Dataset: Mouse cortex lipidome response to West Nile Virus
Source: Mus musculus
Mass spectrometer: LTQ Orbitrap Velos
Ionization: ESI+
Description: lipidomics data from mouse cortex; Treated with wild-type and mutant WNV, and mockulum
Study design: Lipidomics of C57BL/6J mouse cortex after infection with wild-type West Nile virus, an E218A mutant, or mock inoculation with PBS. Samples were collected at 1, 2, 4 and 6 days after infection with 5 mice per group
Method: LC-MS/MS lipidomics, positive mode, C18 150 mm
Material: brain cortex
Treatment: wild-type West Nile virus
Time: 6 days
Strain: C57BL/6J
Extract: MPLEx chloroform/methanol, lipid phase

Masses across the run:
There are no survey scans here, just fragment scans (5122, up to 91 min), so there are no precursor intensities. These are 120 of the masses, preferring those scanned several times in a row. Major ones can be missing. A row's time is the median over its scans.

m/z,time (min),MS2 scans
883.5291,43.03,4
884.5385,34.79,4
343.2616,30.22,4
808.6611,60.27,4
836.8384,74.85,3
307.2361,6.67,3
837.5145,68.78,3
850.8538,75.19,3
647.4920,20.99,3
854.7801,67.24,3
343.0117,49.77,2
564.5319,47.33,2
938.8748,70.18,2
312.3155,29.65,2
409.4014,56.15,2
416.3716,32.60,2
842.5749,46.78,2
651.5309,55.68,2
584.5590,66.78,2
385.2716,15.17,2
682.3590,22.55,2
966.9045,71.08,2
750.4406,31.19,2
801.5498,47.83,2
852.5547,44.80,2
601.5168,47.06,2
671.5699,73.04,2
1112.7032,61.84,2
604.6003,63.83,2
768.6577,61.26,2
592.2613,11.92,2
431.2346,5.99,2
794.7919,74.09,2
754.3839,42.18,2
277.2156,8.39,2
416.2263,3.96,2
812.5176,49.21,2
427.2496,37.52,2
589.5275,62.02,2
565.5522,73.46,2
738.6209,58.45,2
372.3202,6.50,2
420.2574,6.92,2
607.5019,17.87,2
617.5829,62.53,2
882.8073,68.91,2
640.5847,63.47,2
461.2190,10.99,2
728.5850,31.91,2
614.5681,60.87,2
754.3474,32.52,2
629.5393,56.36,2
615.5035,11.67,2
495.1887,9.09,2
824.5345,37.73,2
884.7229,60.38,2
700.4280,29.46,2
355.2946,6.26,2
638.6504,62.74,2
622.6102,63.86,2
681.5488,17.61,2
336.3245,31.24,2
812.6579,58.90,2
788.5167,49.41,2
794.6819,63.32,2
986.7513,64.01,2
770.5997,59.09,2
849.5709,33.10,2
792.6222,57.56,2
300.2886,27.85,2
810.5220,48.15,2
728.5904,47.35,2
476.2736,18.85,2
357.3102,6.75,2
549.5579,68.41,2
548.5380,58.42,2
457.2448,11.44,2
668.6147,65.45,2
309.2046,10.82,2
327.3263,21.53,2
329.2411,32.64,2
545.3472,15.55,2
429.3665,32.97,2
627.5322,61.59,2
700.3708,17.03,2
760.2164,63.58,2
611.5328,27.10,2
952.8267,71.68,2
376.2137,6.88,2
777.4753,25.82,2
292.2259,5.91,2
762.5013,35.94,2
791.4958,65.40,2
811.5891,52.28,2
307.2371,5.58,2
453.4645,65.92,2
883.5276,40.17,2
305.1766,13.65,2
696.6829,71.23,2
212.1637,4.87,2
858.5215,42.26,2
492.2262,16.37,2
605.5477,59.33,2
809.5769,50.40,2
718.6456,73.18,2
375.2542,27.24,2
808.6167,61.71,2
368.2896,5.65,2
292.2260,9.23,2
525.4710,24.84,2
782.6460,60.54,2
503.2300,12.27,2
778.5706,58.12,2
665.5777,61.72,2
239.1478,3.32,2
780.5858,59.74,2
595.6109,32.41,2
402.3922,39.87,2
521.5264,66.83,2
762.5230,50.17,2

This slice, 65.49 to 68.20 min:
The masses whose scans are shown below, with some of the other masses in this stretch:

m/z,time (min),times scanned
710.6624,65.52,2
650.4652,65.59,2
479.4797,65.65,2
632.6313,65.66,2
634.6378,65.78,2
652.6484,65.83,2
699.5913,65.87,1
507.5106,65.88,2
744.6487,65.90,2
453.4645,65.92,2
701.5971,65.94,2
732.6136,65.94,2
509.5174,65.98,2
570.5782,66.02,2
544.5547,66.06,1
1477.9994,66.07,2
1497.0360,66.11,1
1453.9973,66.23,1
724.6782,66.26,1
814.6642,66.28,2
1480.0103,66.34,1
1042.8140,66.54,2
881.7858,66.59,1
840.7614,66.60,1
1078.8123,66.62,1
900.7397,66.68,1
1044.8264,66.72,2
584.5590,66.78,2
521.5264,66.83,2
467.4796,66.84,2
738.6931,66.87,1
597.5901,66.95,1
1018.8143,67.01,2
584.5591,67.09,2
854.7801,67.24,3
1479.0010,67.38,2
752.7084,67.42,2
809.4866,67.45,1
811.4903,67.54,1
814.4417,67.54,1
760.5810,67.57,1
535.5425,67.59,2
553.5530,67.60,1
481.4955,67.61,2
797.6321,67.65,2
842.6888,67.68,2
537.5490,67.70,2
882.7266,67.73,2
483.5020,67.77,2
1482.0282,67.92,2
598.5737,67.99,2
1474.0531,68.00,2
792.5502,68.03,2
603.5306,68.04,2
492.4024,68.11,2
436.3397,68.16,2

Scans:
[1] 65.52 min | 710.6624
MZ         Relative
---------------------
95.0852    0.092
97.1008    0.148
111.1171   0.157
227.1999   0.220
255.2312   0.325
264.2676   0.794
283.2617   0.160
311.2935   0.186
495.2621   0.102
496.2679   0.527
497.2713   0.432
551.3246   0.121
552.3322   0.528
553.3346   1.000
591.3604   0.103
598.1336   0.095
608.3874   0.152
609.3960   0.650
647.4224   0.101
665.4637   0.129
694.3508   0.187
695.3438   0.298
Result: Ion formula probably C44H88NO5+.

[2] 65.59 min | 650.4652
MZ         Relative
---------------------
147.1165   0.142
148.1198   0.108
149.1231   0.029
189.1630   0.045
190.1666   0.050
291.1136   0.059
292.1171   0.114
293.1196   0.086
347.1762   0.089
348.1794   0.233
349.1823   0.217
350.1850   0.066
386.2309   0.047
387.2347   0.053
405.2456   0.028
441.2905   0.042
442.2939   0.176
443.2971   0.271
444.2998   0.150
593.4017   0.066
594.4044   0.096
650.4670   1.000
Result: Neutral losses: C4H8 to 594.4044. By mass alone: 147.1165 C11H15+.

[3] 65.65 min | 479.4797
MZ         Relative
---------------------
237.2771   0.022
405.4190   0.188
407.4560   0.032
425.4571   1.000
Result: Ion formula probably C32H63O2+. A better scan would help confirm this. Much of the strong signal is not assigned to this ion.

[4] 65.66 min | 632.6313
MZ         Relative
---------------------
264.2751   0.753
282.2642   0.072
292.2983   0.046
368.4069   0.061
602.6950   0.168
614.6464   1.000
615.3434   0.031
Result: Composition C42H82NO2+; not identified further. A better scan would help confirm this. Much of the strong signal is not assigned to this ion.

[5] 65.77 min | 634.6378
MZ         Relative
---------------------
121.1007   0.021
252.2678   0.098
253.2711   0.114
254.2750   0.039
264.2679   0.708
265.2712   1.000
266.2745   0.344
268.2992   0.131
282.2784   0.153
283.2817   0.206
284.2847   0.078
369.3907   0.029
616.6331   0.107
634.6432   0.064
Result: Ion formula probably C42H82NO2+. The selected precursor is its M+2 isotope peak.

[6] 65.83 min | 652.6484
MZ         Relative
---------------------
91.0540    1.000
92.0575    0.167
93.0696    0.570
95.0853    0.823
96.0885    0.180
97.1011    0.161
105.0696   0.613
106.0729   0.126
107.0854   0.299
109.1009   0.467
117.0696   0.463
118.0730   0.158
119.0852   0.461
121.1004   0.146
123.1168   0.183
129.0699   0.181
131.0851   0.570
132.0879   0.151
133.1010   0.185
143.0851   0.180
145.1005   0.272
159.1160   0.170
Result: Candidate ion formulas, none certain: C44H82N3+ 0.09. By mass alone: 159.1160 C12H15+, 145.1005 C11H13+, 143.0851 C11H11+, 133.1010 C10H13+, 131.0851 C10H11+, 129.0699 C10H9+, 123.1168 C9H15+, 121.1004 C9H13+, 119.0852 C9H11+, 117.0696 C9H9+, 109.1009 C8H13+, 107.0854 C8H11+, 105.0696 C8H9+, 97.1011 C7H13+, 95.0853 C7H11+, 93.0696 C7H9+, 91.0540 C7H7+. Possible markers: 91.0540 (benzyl or tropylium).

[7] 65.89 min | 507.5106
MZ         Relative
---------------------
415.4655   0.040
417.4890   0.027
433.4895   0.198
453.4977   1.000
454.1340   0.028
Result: Ion formula probably C34H67O2+. A better scan would help confirm this. Much of the strong signal is not assigned to this ion.

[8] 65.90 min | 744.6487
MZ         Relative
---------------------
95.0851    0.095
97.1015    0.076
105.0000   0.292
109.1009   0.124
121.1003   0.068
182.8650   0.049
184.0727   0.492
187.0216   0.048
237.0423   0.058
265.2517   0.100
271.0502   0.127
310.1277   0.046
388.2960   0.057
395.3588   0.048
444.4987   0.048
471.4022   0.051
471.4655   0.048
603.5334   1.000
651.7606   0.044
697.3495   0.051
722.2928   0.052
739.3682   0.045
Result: By mass alone: 121.1003 C9H13+, 109.1009 C8H13+, 97.1015 C7H13+, 95.0851 C7H11+.

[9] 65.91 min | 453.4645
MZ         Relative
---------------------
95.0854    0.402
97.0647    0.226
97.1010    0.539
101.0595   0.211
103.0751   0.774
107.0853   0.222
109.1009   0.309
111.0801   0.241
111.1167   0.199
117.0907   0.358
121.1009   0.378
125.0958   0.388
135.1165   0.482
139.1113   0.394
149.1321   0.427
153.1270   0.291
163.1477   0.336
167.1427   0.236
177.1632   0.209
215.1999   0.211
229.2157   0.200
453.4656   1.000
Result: [M+H]+ of C30H60O2; a weak lead is methyl nonacosanoate, CCCCCCCCCCCCCCCCCCCCCCCCCCCCC(=O)OC or something close to it. Class: Fatty Acyls.
Annotated peaks:
  95.0854 C7H11+
  97.0647 C6H9O+
  97.1010 C7H13+
  101.0595 C5H9O2+
  103.0751 C5H11O2+
  107.0853 C8H11+
  109.1009 C8H13+
  111.0801 C7H11O+
  111.1167 C8H15+
  117.0907 C6H13O2+
  121.1009 C9H13+
  125.0958 C8H13O+
  135.1165 C10H15+
  139.1113 C9H15O+
  149.1321 C11H17+
  153.1270 C10H17O+
  163.1477 C12H19+
  167.1427 C11H19O+
  177.1632 C13H21+
  215.1999 C13H27O2+
  229.2157 C14H29O2+
  453.4656 precursor
Candidates for C30H60O2 [M+H]+, with the chance of each:
  methyl nonacosanoate, CCCCCCCCCCCCCCCCCCCCCCCCCCCCC(=O)OC: 0.37
  ethyl octacosanoate, CCCCCCCCCCCCCCCCCCCCCCCCCCCC(=O)OCC: 0.06
  Octyl docosanoate, CCCCCCCCCCCCCCCCCCCCCC(=O)OCCCCCCCC: 0.04
  none of these: 0.53

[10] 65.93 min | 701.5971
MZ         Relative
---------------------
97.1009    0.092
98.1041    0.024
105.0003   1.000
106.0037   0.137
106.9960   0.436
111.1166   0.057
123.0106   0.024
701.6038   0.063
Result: By mass alone: 111.1166 C8H15+, 97.1009 C7H13+.

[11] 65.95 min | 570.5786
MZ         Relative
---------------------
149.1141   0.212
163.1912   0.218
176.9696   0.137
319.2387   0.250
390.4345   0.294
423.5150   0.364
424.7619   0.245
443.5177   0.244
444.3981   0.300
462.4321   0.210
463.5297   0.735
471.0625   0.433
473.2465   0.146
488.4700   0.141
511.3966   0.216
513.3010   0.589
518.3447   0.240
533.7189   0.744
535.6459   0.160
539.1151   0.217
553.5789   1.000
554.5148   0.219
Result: Ion formula probably C36H76NO3+. Much of the strong signal is not assigned to this ion.

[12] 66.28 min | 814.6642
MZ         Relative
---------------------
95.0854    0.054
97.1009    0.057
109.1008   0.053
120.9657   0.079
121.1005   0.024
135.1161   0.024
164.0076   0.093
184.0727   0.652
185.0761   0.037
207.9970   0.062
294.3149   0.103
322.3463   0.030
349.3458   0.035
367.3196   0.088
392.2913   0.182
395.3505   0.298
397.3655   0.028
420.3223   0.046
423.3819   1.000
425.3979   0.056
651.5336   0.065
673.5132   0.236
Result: Composition C47H93NO7P+; not identified further. Class: Glycerophospholipids.
Annotated peaks:
  95.0854 C7H11+
  97.1009 C7H13+
  109.1008 C8H13+
  184.0727 C5H15NO4P+
  294.3149 C20H40N+
  367.3196 C23H43O3+
  392.2913 C20H43NO4P+
  395.3505 C25H47O3+
  420.3223 C22H47NO4P+
  423.3819 C27H51O3+
  425.3979 C27H53O3+
  673.5132 C38H74O7P+

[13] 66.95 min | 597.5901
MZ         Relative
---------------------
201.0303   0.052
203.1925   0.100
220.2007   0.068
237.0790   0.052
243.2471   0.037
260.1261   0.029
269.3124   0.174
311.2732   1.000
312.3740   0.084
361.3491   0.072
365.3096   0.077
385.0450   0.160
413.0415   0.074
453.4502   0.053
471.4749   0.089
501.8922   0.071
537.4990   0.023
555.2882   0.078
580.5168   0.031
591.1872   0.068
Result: Ion formula probably C37H77N2O3+. A better scan would help confirm this.
Annotated peaks:
  311.2732 C23H35+
  471.4749 C30H63O3+

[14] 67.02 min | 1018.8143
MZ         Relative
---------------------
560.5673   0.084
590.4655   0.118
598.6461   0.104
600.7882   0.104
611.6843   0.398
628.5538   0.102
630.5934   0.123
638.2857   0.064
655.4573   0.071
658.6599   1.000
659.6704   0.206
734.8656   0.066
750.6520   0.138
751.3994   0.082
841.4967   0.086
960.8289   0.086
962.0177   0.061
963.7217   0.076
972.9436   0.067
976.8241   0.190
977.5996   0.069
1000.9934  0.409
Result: Ion formula probably C61H113NO8P+.
Annotated peaks:
  659.6704 C45H87O2+
  750.6520 C46H89NO4P+
  976.8241 C60H113O7P+•

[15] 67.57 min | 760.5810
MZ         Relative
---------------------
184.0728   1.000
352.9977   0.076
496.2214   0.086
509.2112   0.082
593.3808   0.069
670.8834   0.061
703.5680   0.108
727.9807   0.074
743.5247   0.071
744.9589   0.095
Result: Level 3: PC 34:1 | C42H82NO8P | [M+H]+.
Annotated peaks:
  184.0728 C5H15NO4P+

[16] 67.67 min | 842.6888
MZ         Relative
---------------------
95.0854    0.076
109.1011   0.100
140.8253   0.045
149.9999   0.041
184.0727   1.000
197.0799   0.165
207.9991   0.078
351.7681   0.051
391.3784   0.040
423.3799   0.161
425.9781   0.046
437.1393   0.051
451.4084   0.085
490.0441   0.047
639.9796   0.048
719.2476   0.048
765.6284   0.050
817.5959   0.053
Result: By mass alone: 109.1011 C8H13+, 95.0854 C7H11+.

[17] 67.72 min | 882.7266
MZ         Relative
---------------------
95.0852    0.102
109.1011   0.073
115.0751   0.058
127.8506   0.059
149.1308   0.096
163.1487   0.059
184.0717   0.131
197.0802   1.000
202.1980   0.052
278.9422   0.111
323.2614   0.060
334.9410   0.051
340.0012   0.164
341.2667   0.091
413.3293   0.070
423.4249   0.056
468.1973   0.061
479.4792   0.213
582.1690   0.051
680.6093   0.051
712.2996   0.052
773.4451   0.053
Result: [M+NH4]+ of C59H92O4; a weak lead is Ubiquinol, COc1c(O)c(C)c(CC=C(C)CCC=C(C)CCC=C(C)CCC=C(C)CCC=C(C)CCC=C(C)CCC=C(C)CCC=C(C)CCC=C(C)CCC=C(C)C)c(O)c1OC or something close to it. A better scan would help confirm this.
Annotated peaks:
  95.0852 C7H11+
  109.1011 C8H13+
  115.0751 C6H11O2+
  197.0802 C10H13O4+
  341.2667 C20H37O4+
  479.4792 C32H63O2+
  680.6093 C49H78N+
Candidates for C59H92O4 [M+NH4]+, with the chance of each:
  Ubiquinol, COc1c(O)c(C)c(CC=C(C)CCC=C(C)CCC=C(C)CCC=C(C)CCC=C(C)CCC=C(C)CCC=C(C)CCC=C(C)CCC=C(C)CCC=C(C)C)c(O)c1OC: 0.26
  none of these: 0.74

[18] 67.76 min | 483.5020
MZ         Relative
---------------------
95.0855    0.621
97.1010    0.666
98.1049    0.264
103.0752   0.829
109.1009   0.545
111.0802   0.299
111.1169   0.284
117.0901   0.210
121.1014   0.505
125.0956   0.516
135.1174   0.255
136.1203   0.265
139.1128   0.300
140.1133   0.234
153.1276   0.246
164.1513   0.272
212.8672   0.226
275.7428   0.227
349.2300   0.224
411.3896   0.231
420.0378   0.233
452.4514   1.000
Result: Ion formula probably C32H68P+.

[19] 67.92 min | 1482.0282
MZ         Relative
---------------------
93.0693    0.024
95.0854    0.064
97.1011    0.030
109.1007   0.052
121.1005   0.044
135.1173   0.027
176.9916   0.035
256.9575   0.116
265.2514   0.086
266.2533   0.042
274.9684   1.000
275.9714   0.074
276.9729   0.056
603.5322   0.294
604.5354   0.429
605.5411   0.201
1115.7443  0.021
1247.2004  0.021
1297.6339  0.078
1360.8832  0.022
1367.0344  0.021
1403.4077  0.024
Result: Ion formula probably C81H150NaO17P2+. Class: Glycerophospholipids. The selected precursor is its M+2 isotope peak.

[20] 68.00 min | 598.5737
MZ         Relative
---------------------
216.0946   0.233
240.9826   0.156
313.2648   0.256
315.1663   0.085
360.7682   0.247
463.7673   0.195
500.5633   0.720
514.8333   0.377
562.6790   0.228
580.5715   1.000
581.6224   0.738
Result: Ion formula probably C37H76NO4+.

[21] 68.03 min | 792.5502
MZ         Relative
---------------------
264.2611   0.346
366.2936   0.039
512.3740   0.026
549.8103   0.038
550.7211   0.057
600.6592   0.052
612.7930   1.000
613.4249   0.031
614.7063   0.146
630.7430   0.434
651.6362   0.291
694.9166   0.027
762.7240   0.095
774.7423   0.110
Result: Composition C45H79NO8P+; not identified further. A better scan would help confirm this. Much of the strong signal is not assigned to this ion.

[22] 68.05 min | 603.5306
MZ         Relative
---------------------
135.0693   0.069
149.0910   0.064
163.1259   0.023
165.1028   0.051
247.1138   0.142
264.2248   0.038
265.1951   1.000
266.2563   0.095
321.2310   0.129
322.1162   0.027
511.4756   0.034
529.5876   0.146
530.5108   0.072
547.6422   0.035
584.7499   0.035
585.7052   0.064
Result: Ion C39H71O4+, likely [M+H-H2O]+ of C39H72O5; structure open. Class: Glycerolipids. A better scan would help confirm this.
Annotated peaks:
  265.1951 C20H25+

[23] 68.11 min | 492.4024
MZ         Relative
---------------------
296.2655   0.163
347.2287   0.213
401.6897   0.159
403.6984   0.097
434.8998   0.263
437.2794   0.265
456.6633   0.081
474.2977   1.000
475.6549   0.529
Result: Ion formula probably C30H54NO4+. A better scan would help confirm this. Much of the strong signal is not assigned to this ion.

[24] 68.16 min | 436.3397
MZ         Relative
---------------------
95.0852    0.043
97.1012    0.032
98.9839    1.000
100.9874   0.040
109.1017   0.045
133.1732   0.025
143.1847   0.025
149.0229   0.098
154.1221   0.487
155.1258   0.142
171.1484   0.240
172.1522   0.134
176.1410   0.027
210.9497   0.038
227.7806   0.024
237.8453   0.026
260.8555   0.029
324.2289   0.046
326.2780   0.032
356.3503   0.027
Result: Ion formula probably C26H46NO4+. A better scan would help confirm this. Much of the strong signal is not assigned to this ion.

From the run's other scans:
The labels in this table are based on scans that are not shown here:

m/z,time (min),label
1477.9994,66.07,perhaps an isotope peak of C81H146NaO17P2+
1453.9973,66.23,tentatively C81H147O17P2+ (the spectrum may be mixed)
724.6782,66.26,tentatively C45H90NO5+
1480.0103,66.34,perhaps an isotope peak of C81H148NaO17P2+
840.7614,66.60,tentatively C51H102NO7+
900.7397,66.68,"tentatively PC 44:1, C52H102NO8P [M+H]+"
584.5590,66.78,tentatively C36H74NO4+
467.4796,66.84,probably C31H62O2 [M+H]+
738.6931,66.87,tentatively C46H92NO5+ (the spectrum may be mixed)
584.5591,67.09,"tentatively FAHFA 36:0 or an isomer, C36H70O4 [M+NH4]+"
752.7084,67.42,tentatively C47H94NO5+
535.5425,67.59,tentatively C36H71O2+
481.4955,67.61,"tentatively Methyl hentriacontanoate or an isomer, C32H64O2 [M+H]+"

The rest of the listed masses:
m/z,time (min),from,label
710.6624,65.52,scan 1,tentatively C44H88NO5+
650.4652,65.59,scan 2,unknown
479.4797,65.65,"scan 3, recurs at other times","tentatively C32H63O2+ (the spectrum may be mixed) (perhaps background, or a peak's tail)"
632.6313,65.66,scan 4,probably C42H82NO2+ (the spectrum may be mixed)
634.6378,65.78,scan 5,perhaps an isotope peak of C42H82NO2+
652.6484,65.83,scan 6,unknown
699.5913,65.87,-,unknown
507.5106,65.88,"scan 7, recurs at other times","tentatively C34H67O2+ (the spectrum may be mixed) (perhaps background, or a peak's tail)"
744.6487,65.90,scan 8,unknown
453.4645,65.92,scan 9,"tentatively methyl nonacosanoate or an isomer, C30H60O2 [M+H]+"
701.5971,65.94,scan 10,unknown
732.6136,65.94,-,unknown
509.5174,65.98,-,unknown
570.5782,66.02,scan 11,tentatively C36H76NO3+ (the spectrum may be mixed)
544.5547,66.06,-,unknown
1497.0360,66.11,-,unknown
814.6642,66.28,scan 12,C47H93NO7P+
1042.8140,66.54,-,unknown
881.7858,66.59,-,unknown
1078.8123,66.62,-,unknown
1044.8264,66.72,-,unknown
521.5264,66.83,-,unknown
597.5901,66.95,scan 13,tentatively C37H77N2O3+
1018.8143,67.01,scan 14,tentatively C61H113NO8P+
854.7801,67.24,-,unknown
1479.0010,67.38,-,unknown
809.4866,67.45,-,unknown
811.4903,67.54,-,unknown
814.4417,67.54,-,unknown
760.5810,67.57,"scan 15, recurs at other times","PC 34:1, C42H82NO8P [M+H]+ (perhaps background, or a peak's tail)"
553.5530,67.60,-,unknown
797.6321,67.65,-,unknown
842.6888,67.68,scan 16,unknown
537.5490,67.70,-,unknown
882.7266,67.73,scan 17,"tentatively Ubiquinol or an isomer, C59H92O4 [M+NH4]+"
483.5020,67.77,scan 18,tentatively C32H68P+
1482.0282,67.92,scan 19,perhaps an isotope peak of C81H150NaO17P2+
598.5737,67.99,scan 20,tentatively C37H76NO4+
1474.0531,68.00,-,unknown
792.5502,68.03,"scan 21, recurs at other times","probably C45H79NO8P+ (the spectrum may be mixed) (perhaps background, or a peak's tail)"
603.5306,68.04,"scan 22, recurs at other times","probably C39H72O5 [M+H-H2O]+ (perhaps background, or a peak's tail)"
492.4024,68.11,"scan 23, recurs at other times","tentatively C30H54NO4+ (the spectrum may be mixed) (perhaps background, or a peak's tail)"
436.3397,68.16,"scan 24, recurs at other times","tentatively C26H46NO4+ (the spectrum may be mixed) (perhaps background, or a peak's tail)"